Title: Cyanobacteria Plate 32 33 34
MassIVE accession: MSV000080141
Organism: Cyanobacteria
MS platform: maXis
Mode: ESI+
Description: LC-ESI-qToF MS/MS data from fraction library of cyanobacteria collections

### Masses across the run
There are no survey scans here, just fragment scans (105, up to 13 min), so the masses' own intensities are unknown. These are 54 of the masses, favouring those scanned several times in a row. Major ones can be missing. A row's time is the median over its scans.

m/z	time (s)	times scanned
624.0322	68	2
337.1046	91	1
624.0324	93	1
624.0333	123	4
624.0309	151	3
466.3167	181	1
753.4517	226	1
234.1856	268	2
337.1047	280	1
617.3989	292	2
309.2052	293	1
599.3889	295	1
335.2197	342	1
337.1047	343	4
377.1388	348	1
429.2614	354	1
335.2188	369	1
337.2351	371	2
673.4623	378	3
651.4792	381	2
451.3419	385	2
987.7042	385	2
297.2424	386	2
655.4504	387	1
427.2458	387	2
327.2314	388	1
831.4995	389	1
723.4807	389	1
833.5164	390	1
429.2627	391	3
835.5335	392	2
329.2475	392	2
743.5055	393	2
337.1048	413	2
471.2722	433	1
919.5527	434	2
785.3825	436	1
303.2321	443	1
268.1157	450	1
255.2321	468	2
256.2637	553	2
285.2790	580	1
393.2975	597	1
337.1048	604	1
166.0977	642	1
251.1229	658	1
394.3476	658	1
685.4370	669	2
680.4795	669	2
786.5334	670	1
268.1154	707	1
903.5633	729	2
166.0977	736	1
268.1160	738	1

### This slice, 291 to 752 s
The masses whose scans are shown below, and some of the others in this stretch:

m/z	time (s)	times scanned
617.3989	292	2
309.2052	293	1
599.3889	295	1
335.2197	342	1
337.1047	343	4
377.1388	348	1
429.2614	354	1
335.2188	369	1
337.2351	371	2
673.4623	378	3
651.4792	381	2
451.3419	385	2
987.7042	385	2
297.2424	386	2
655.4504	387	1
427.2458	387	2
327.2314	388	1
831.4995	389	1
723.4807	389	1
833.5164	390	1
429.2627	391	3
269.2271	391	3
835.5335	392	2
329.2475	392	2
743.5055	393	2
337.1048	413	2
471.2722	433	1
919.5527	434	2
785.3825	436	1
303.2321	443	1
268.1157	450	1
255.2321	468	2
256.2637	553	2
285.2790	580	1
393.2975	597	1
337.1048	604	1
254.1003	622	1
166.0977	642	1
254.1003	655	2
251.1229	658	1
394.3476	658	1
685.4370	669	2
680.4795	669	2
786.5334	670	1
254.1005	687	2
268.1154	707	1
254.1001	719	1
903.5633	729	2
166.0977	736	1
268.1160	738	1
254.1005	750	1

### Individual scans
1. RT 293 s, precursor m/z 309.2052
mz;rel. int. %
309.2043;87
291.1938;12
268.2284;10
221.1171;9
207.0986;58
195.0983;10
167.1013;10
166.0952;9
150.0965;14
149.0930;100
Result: Best ion formula, uncertain: C18H29O4+. This ion alone may not settle the call. Some main peaks are unassigned, so the spectrum may be mixed.

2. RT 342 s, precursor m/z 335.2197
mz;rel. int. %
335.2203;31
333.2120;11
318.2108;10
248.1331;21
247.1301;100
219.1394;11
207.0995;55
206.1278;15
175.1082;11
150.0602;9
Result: C18H32NaO4+; most likely C18H32O4 as [M+Na]+. No structure assigned. A better scan would help confirm this. (p = 0.70).
Fragment ions: 335.2203 C18H32NaO4+ (precursor); 247.1301 C13H20NaO3+; 207.0995 C10H16NaO3+; 175.1082 C10H16NaO+

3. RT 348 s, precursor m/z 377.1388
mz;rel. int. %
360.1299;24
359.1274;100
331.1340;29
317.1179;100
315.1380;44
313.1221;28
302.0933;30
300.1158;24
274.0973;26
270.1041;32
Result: C23H21O5+; most likely C23H20O5 as [M+H]+. No structure assigned. (p = 0.82).
Fragment ions: 359.1274 C23H19O4+; 331.1340 C22H19O3+; 317.1179 C21H17O3+; 315.1380 C22H19O2+; 313.1221 C22H17O2+; 302.0933 C20H14O3+•; 300.1158 C21H16O2+•; 274.0973 C19H14O2+•; 270.1041 C20H14O+•

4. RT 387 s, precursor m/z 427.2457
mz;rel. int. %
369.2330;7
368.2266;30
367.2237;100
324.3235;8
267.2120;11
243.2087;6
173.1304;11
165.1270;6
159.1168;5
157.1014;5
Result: C24H36NaO5+; most likely C24H36O5 as [M+Na]+. No structure assigned. (p = 0.95).
Fragment ions: 367.2237 C22H32NaO3+; 267.2120 C20H27+; 165.1270 C11H17O+; 159.1168 C12H15+; 157.1014 C12H13+

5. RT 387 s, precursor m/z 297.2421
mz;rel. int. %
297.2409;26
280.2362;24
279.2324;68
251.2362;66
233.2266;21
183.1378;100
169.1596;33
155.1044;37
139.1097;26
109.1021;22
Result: Ion formula C18H33O3+; adduct and structure open. (p = 1.00).
Fragment ions: 297.2409 C18H33O3+ (precursor); 279.2324 C18H31O2+; 251.2362 C17H31O+; 233.2266 C17H29+; 183.1378 C11H19O2+; 169.1596 C11H21O+; 109.1021 C8H13+

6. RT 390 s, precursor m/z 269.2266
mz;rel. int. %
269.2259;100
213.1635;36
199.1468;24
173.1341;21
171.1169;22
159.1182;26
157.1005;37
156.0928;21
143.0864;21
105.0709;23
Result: Ion formula C20H29+; adduct and structure open. (p = 1.00).
Chance of each structure: CC=C(C)C=CC=C(C)C=CC1=C(C)C(O)CCC1(C)C as [M+H-H2O]+ 14%; C=CC1(C)CC2=C(C(O)C1)C1(C)CCCC(C)(C)C1CC2O as [M+H-2H2O]+ 5%; not listed 81%
Fragment ions: 269.2259 C20H29+ (precursor); 213.1635 C16H21+; 199.1468 C15H19+; 171.1169 C13H15+; 157.1005 C12H13+; 156.0928 C12H12+•; 143.0864 C11H11+; 105.0709 C8H9+

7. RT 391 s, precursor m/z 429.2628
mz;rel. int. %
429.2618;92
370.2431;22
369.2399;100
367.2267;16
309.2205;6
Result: C24H38NaO5+; most likely C24H38O5 as [M+Na]+. No structure assigned. (p = 0.95).
Fragment ions: 429.2618 C24H38NaO5+ (precursor); 369.2399 C22H34NaO3+

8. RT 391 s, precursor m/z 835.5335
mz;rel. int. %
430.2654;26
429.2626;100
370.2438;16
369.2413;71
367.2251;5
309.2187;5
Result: Appears at about the same time as scan 7, and together they fit one molecule, C24H38O5, as [M+Na]+ there and [2M+Na]+ here. That would make the ion C48H76NaO10+.
Fragment ions: 309.2187 C20H30NaO+

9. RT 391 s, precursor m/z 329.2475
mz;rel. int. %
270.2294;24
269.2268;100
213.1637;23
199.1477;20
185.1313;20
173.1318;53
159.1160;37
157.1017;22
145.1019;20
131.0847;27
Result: Ion formula C22H33O2+; adduct and structure open. (p = 1.00).
Fragment ions: 269.2268 C20H29+; 213.1637 C16H21+; 199.1477 C15H19+; 185.1313 C14H17+; 173.1318 C13H17+; 159.1160 C12H15+; 157.1017 C12H13+; 145.1019 C11H13+; 131.0847 C10H11+

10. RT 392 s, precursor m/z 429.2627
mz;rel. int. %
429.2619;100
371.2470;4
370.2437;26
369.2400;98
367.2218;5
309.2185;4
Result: C24H38NaO5+; most likely C24H38O5 as [M+Na]+. No structure assigned. (p = 0.96).
Fragment ions: 429.2619 C24H38NaO5+ (precursor); 369.2400 C22H34NaO3+; 367.2218 C22H32NaO3+; 309.2185 C20H30NaO+

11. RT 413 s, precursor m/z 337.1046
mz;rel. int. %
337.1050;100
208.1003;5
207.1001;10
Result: Best ion formula, uncertain: C18H18NaO5+. May be an in-source fragment.

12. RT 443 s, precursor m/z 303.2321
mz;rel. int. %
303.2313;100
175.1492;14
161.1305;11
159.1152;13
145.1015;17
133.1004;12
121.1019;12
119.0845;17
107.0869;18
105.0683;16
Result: Ion formula C20H31O2+; adduct and structure open.

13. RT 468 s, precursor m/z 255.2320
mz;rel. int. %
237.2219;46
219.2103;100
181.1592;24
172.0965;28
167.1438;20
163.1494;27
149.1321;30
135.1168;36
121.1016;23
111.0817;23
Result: Ion formula C16H31O2+; adduct and structure open. (p = 1.00).
Fragment ions: 237.2219 C16H29O+; 219.2103 C16H27+; 181.1592 C12H21O+; 167.1438 C11H19O+; 135.1168 C10H15+; 121.1016 C9H13+

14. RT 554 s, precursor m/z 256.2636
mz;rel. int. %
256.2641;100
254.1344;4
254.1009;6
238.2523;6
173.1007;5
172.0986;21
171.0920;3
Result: Best ion formula, uncertain: C16H34NO+.

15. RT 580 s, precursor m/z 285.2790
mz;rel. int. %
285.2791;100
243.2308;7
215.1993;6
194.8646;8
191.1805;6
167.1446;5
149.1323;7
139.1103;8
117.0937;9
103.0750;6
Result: C18H37O2+; most likely C18H36O2 as [M+H]+. No structure assigned.

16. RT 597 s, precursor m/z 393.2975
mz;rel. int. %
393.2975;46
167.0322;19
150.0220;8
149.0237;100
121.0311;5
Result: C22H42NaO4+; most likely C22H42O4 as [M+Na]+. No structure assigned.

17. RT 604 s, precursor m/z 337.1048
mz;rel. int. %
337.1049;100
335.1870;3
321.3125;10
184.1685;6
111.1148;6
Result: Best ion formula, uncertain: C18H18NaO5+.

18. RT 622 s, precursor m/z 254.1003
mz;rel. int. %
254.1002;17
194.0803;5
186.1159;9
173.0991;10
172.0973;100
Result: C10H17NNaO5+; most likely C10H17NO5 as [M+Na]+. No structure assigned. (p = 0.91).
Chance of each structure for C10H17NO5 [M+Na]+: 2-[acetyl(2-acetyloxyethyl)amino]ethyl acetate, CC(=O)OCCN(CCOC(C)=O)C(C)=O 42%; (2-acetamido-3-acetyloxybutyl) acetate, CC(=O)NC(COC(C)=O)C(C)OC(C)=O 4%; CC(=O)OCC(COC(C)=O)N(C)C(C)=O (in silico) 3%; not listed 51%
Fragment ions: 254.1002 C10H17NNaO5+ (precursor); 194.0803 C10H12NO3+; 172.0973 C8H14NO3+

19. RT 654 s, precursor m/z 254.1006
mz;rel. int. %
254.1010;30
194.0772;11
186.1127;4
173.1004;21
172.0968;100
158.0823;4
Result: Best ion formula, uncertain: C10H17NNaO5+. A better scan would help confirm this. (p = 0.72).
Chance of each structure for C10H17NO5 [M+Na]+: 2-[acetyl(2-acetyloxyethyl)amino]ethyl acetate, CC(=O)OCCN(CCOC(C)=O)C(C)=O 25%; CC(=O)OC1CN2CCC(O)C2C(O)C1O 5%; (2-acetamido-3-acetyloxy-2-methylpropyl) acetate, CC(=O)NC(C)(COC(C)=O)COC(C)=O 3%; not listed 67%
Fragment ions: 254.1010 C10H17NNaO5+ (precursor); 186.1127 C9H16NO3+; 172.0968 C8H14NO3+

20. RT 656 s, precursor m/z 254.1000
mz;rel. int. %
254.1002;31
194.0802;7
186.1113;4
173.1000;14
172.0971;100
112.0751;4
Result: C10H17NNaO5+; most likely C10H17NO5 as [M+Na]+. No structure assigned. (p = 0.91).
Chance of each structure for C10H17NO5 [M+Na]+: 2-[acetyl(2-acetyloxyethyl)amino]ethyl acetate, CC(=O)OCCN(CCOC(C)=O)C(C)=O 42%; (2-acetamido-3-acetyloxybutyl) acetate, CC(=O)NC(COC(C)=O)C(C)OC(C)=O 4%; CC(=O)OCC(COC(C)=O)N(C)C(C)=O (in silico) 3%; not listed 51%
Fragment ions: 254.1002 C10H17NNaO5+ (precursor); 194.0802 C10H12NO3+; 186.1113 C9H16NO3+; 172.0971 C8H14NO3+; 112.0751 C6H10NO+

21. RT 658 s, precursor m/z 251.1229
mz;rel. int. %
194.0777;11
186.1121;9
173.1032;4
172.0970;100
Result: Ranked ion formulas (unconfirmed): C9H19N2O6+, score 0.17. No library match.

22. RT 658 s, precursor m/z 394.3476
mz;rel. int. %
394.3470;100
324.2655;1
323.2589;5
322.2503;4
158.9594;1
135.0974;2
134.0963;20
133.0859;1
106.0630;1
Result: [M+H]+ of C28H43N; best candidate, uncertain: DODPA, CC(C)(C)CC(C)(C)c1ccc(Nc2ccc(C(C)(C)CC(C)(C)C)cc2)cc1. (p = 0.55). Class: Benzene and substituted derivatives. A better scan would help confirm this.
Chance of each structure for C28H43N [M+H]+: DODPA, CC(C)(C)CC(C)(C)c1ccc(Nc2ccc(C(C)(C)CC(C)(C)C)cc2)cc1 55%; CCC(C)CC(C)(C)c1ccc(Nc2ccc(C(C)(C)CC(C)(C)C)cc2)cc1 13%; CC(C)CCC(C)(C)c1ccc(Nc2ccc(C(C)(C)CC(C)(C)C)cc2)cc1 3%; not listed 29%
Fragment ions: 394.3470 C28H44N+ (precursor); 323.2589 C23H33N+•; 134.0963 C9H12N+

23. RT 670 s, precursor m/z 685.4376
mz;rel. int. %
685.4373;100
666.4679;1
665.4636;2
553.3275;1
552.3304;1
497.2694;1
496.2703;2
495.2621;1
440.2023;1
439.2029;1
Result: Likely Tris(2,4-di-tert-butylphenyl)phosphate, CC(C)(C)c1ccc(OP(=O)(Oc2ccc(C(C)(C)C)cc2C(C)(C)C)Oc2ccc(C(C)(C)C)cc2C(C)(C)C)c(C(C)(C)C)c1 (C42H63O4P, [M+Na]+).

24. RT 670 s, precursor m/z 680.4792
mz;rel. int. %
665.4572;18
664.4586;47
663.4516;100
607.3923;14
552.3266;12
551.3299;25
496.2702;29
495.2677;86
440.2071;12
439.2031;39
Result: Comes out with scan 23, and the two masses fit one molecule, C42H63O4P, as [M+Na]+ there and [M+NH4]+ here. Likely Tris(2,4-di-tert-butylphenyl)phosphate, CC(C)(C)c1ccc(OP(=O)(Oc2ccc(C(C)(C)C)cc2C(C)(C)C)Oc2ccc(C(C)(C)C)cc2C(C)(C)C)c(C(C)(C)C)c1 (C42H63O4P, [M+NH4]+). (p = 0.78).
Chance of each structure for C42H63O4P [M+NH4]+: Tris(2,4-di-tert-butylphenyl)phosphate, CC(C)(C)c1ccc(OP(=O)(Oc2ccc(C(C)(C)C)cc2C(C)(C)C)Oc2ccc(C(C)(C)C)cc2C(C)(C)C)c(C(C)(C)C)c1 78%; not listed 22%
Fragment ions: 664.4586 C42H65O4P+•; 663.4516 C42H64O4P+; 607.3923 C38H56O4P+; 552.3266 C33H47NO4P+; 551.3299 C34H48O4P+; 495.2677 C30H40O4P+; 439.2031 C26H32O4P+

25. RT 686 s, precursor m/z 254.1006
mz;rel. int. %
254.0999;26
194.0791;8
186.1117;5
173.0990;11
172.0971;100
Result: C10H17NNaO5+; most likely C10H17NO5 as [M+Na]+. No structure assigned. (p = 0.91). Class: Carboxylic acids and derivatives.
Chance of each structure for C10H17NO5 [M+Na]+: 2-[acetyl(2-acetyloxyethyl)amino]ethyl acetate, CC(=O)OCCN(CCOC(C)=O)C(C)=O 42%; (2-acetamido-3-acetyloxybutyl) acetate, CC(=O)NC(COC(C)=O)C(C)OC(C)=O 4%; CC(=O)OCC(COC(C)=O)N(C)C(C)=O (in silico) 3%; not listed 51%
Fragment ions: 254.0999 C10H17NNaO5+ (precursor); 194.0791 C8H13NNaO3+; 186.1117 C9H16NO3+; 172.0971 C8H14NO3+

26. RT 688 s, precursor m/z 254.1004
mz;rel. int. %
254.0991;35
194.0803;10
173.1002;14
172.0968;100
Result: C10H17NNaO5+; most likely C10H17NO5 as [M+Na]+. No structure assigned. (p = 0.91). Class: Carboxylic acids and derivatives.
Chance of each structure for C10H17NO5 [M+Na]+: 2-[acetyl(2-acetyloxyethyl)amino]ethyl acetate, CC(=O)OCCN(CCOC(C)=O)C(C)=O 42%; (2-acetamido-3-acetyloxybutyl) acetate, CC(=O)NC(COC(C)=O)C(C)OC(C)=O 4%; CC(=O)OCC(COC(C)=O)N(C)C(C)=O (in silico) 3%; not listed 51%
Fragment ions: 254.0991 C10H17NNaO5+ (precursor); 194.0803 C10H12NO3+; 172.0968 C8H14NO3+

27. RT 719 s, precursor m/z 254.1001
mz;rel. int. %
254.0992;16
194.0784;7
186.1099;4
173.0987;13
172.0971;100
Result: C10H17NNaO5+; most likely C10H17NO5 as [M+Na]+. No structure assigned. (p = 0.91). Class: Carboxylic acids and derivatives.
Chance of each structure for C10H17NO5 [M+Na]+: 2-[acetyl(2-acetyloxyethyl)amino]ethyl acetate, CC(=O)OCCN(CCOC(C)=O)C(C)=O 42%; (2-acetamido-3-acetyloxybutyl) acetate, CC(=O)NC(COC(C)=O)C(C)OC(C)=O 4%; CC(=O)OCC(COC(C)=O)N(C)C(C)=O (in silico) 3%; not listed 51%
Fragment ions: 254.0992 C10H17NNaO5+ (precursor); 194.0784 C8H13NNaO3+; 172.0971 C8H14NO3+

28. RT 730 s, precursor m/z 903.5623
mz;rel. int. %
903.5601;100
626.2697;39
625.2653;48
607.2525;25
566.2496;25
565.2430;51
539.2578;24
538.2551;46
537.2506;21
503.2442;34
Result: Best ion formula, uncertain: C55H75N4O7+. A better scan would help confirm this. (p = 0.76).
Chance of each structure for C55H74N4O7 [M+H]+: C=Cc1c(C)c2cc3nc(c4c5nc(cc6[nH]c(cc1[nH]2)c(C)c6CC)C(C)=C5C(=O)OC4(O)C(=O)OC)C(CCC(=O)OCC=C(C)CCCC(C)CCCC(C)CCCC(C)C)C3C 16%; not listed 84%
Fragment ions: 903.5601 C55H75N4O7+ (precursor); 626.2697 C35H38N4O7+•; 625.2653 C35H37N4O7+; 607.2525 C35H35N4O6+; 566.2496 C35H36NO6+; 565.2430 C33H33N4O5+; 539.2578 C38H35O3+; 537.2506 C32H33N4O4+

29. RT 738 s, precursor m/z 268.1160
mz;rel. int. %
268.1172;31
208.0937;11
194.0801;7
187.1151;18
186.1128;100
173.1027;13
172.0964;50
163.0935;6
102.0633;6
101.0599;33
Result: C11H19NNaO5+; most likely C11H19NO5 as [M+Na]+. No structure assigned. (p = 0.88). Class: Carboxylic acids and derivatives. A better scan would help confirm this.
Chance of each structure for C11H19NO5 [M+Na]+: CCC(=O)OCCN(CCOC(C)=O)C(C)=O (in silico) 9%; 2-[formyl(2-propanoyloxyethyl)amino]ethyl propanoate, CCC(=O)OCCN(C=O)CCOC(=O)CC 8%; not listed 83%
Fragment ions: 268.1172 C11H19NNaO5+ (precursor); 208.0937 C9H15NNaO3+; 194.0801 C10H12NO3+; 186.1128 C9H16NO3+; 172.0964 C8H14NO3+; 101.0599 C5H9O2+

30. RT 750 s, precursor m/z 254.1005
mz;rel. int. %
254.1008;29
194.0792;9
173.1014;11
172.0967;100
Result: C10H17NNaO5+; most likely C10H17NO5 as [M+Na]+. No structure assigned. (p = 0.91). Class: Carboxylic acids and derivatives.
Chance of each structure for C10H17NO5 [M+Na]+: 2-[acetyl(2-acetyloxyethyl)amino]ethyl acetate, CC(=O)OCCN(CCOC(C)=O)C(C)=O 42%; (2-acetamido-3-acetyloxybutyl) acetate, CC(=O)NC(COC(C)=O)C(C)OC(C)=O 4%; CC(=O)OCC(COC(C)=O)N(C)C(C)=O (in silico) 3%; not listed 51%
Fragment ions: 254.1008 C10H17NNaO5+ (precursor); 194.0792 C8H13NNaO3+; 172.0967 C8H14NO3+

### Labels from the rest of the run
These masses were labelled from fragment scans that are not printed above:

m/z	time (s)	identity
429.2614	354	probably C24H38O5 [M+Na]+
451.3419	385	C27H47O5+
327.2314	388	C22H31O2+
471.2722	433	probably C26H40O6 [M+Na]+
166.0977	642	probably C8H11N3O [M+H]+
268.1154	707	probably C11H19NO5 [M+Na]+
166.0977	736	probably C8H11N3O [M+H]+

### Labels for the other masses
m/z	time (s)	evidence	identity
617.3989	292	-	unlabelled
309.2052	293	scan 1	tentatively C18H29O4+ (the spectrum may be mixed)
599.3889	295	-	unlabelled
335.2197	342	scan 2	probably C18H32O4 [M+Na]+
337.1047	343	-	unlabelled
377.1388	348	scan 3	probably C23H20O5 [M+H]+
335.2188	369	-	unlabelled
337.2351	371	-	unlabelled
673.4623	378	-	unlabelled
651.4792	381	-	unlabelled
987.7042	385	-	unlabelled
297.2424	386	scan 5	C18H33O3+
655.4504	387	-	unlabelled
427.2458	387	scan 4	probably C24H36O5 [M+Na]+
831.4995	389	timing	probably [2M+Na]+ of the molecule that gives 427.2458 (C24H36O5)
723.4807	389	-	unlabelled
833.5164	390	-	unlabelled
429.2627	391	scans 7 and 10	probably C24H38O5 [M+Na]+
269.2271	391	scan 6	C20H29+
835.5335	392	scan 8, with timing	probably [2M+Na]+ of the molecule that gives 429.2627 (C24H38O5)
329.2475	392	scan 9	C22H33O2+
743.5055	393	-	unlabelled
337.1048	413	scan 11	tentatively C18H18NaO5+
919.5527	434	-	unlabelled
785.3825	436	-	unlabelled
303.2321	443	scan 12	probably C20H31O2+
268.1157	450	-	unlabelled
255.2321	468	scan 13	C16H31O2+
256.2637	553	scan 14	tentatively C16H34NO+
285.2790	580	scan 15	probably C18H36O2 [M+H]+
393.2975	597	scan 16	probably C22H42O4 [M+Na]+
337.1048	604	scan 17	tentatively C18H18NaO5+
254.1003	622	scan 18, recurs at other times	probably C10H17NO5 [M+Na]+ (perhaps background, or a peak's tail)
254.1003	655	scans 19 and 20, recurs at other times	probably C10H17NO5 [M+Na]+ (perhaps background, or a peak's tail)
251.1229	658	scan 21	unlabelled
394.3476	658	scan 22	tentatively DODPA, C28H43N [M+H]+, usually a lab contaminant
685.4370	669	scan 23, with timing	probably [M+Na]+ of the molecule that gives 680.4795 (likely Tris(2,4-di-tert-butylphenyl)phosphate), usually a lab contaminant
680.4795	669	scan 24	likely Tris(2,4-di-tert-butylphenyl)phosphate, C42H63O4P [M+NH4]+, usually a lab contaminant
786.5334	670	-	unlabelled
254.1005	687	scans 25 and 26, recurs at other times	probably C10H17NO5 [M+Na]+ (perhaps background, or a peak's tail)
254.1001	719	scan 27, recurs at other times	probably C10H17NO5 [M+Na]+ (perhaps background, or a peak's tail)
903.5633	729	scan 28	tentatively C55H75N4O7+
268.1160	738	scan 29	probably C11H19NO5 [M+Na]+
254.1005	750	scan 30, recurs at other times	probably C10H17NO5 [M+Na]+ (perhaps background, or a peak's tail)

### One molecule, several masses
- At 387 s, 2 masses probably come from one molecule, C24H36O5: 427.2458 [M+Na]+ and 831.4995 [2M+Na]+.
- At 391 s, 2 masses probably come from one molecule, C24H38O5: 429.2627 [M+Na]+ and 835.5335 [2M+Na]+.
- At 669 s, 2 masses probably come from one molecule, likely Tris(2,4-di-tert-butylphenyl)phosphate (C42H63O4P), usually a lab contaminant: 680.4795 [M+NH4]+ and 685.4370 [M+Na]+.